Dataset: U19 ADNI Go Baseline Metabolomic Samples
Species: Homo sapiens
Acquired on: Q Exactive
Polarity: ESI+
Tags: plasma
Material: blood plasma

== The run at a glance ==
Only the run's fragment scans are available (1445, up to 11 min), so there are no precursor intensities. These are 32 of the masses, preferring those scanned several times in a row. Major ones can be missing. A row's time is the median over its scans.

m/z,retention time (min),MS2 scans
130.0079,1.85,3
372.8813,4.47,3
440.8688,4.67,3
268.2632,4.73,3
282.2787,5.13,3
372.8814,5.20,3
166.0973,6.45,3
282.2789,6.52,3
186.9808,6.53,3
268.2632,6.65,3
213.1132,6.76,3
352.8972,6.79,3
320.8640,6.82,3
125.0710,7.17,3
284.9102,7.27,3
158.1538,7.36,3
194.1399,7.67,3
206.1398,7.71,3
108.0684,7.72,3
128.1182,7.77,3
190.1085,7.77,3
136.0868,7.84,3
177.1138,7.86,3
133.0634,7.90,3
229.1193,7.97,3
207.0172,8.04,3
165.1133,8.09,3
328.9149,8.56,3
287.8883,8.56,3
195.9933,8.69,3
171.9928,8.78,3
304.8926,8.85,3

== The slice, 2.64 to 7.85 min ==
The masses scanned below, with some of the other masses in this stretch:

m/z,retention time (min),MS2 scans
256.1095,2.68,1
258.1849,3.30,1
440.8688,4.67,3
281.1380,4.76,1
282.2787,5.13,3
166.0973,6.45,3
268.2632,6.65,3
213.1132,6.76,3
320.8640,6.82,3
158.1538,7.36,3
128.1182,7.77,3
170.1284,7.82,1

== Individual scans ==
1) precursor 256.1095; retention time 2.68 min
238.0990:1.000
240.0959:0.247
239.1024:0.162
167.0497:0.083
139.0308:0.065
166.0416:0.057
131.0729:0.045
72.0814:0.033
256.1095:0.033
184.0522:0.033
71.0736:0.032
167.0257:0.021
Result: [M+H]+ of C13H18ClNO2. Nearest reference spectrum Radafaxine, CC1NC(C)(C)COC1(O)c1cccc(Cl)c1; the fit is partial, so an isomer is as likely. Could also be hydroxybupropion (CC(NC(C)(C)CO)C(=O)c1cccc(Cl)c1). Class: Oxazinanes.
Fragment ions:
  m/z 256.1095 C13H19ClNO2+ (precursor)
  m/z 238.0990 C13H17ClNO+
  m/z 184.0522 C9H11ClNO+
  m/z 167.0257 C9H8ClO+
  m/z 166.0416 C9H9ClN+
  m/z 139.0308 C8H8Cl+
  m/z 72.0814 C4H10N+

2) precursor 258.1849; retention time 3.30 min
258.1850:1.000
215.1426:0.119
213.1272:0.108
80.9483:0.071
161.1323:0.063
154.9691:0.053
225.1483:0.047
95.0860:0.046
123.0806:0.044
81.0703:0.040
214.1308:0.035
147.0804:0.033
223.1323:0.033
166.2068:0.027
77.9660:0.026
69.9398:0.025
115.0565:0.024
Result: The ion is C17H24NO+. Confidence 0.94.
Fragment ions:
  m/z 258.1850 C17H24NO+ (precursor)
  m/z 215.1426 C15H19O+
  m/z 213.1272 C15H17O+
  m/z 161.1323 C12H17+
  m/z 147.0804 C10H11O+
  m/z 123.0806 C8H11O+
  m/z 95.0860 C7H11+
  m/z 81.0703 C6H9+

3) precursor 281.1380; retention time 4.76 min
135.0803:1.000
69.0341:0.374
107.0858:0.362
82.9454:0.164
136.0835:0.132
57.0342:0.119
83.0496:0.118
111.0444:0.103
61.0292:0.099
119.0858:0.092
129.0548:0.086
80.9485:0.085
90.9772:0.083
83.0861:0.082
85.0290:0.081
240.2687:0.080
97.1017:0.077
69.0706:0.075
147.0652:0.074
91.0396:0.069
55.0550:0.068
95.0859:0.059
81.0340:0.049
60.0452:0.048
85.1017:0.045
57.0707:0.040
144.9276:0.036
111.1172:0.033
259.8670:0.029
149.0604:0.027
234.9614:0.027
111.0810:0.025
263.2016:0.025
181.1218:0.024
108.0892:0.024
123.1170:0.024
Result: The ion is C15H21O5+. Confidence 1.00.
Ranked candidates for C15H22O6 [M+H-H2O]+:
  Cc1ccc(C2OC(CO)C(O)C(C(O)CO)O2)cc1C, p=0.27
  Cc1ccc(C2OCC(O)C(C(O)C(O)CO)O2)cc1C, p=0.09
  Cc1ccc(C2OCC(O)C(C(O)C(O)CO)O2)c(C)c1, p=0.07
  not listed, p=0.57
Fragment ions:
  m/z 147.0652 C6H11O4+
  m/z 135.0803 C9H11O+
  m/z 129.0548 C6H9O3+
  m/z 119.0858 C9H11+
  m/z 111.0444 C6H7O2+
  m/z 107.0858 C8H11+
  m/z 97.1017 C7H13+
  m/z 95.0859 C7H11+
  m/z 91.0396 C3H7O3+
  m/z 85.1017 C6H13+
  m/z 85.0290 C4H5O2+
  m/z 83.0861 C6H11+
  m/z 83.0496 C5H7O+
  m/z 81.0340 C5H5O+
  m/z 69.0706 C5H9+
  m/z 69.0341 C4H5O+
  m/z 61.0292 C2H5O2+
  m/z 57.0342 C3H5O+
  m/z 55.0550 C4H7+

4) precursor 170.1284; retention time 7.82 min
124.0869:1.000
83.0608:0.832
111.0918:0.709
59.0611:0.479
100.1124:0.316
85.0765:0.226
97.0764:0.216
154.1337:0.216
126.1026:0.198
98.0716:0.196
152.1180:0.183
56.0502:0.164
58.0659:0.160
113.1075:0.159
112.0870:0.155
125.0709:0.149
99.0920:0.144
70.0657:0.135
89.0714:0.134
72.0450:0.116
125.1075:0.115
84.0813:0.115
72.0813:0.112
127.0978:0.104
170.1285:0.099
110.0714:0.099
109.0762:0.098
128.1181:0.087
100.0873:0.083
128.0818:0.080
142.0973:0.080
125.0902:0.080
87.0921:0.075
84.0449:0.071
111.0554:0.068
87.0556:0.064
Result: Ion formula probably C8H16N3O+. Confidence 0.77.
Fragment ions:
  m/z 170.1285 C8H16N3O+ (precursor)
  m/z 152.1180 C8H14N3+
  m/z 142.0973 C6H12N3O+
  m/z 128.1181 C6H14N3+
  m/z 128.0818 C5H10N3O+
  m/z 126.1026 C6H12N3+
  m/z 125.1075 C7H13N2+
  m/z 125.0709 C6H9N2O+
  m/z 124.0869 C6H10N3+
  m/z 113.1075 C6H13N2+
  m/z 112.0870 C5H10N3+
  m/z 111.0918 C6H11N2+
  m/z 111.0554 C5H7N2O+
  m/z 110.0714 C5H8N3+
  m/z 109.0762 C6H9N2+
  m/z 100.1124 C6H14N+
  m/z 100.0873 C4H10N3+
  m/z 99.0920 C5H11N2+
  m/z 98.0716 C4H8N3+
  m/z 97.0764 C5H9N2+
  m/z 89.0714 C3H9N2O+
  m/z 87.0921 C4H11N2+
  m/z 87.0556 C3H7N2O+
  m/z 85.0765 C4H9N2+
  m/z 84.0813 C5H10N+
  m/z 84.0449 C4H6NO+
  m/z 83.0608 C4H7N2+
  m/z 72.0813 C4H10N+
  m/z 72.0450 C3H6NO+
  m/z 70.0657 C4H8N+
  m/z 59.0611 C2H7N2+
  m/z 58.0659 C3H8N+
  m/z 56.0502 C3H6N+

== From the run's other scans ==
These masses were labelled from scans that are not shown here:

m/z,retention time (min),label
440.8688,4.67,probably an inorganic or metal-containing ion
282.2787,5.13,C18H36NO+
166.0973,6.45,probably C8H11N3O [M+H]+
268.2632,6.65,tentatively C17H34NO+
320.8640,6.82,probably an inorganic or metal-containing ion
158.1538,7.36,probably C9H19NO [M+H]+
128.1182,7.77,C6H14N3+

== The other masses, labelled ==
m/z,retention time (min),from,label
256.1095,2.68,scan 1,"tentatively Radafaxine or an isomer, C13H18ClNO2 [M+H]+"
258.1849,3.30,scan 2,C17H24NO+
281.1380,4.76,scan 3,C15H21O5+
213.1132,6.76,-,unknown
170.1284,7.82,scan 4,tentatively C8H16N3O+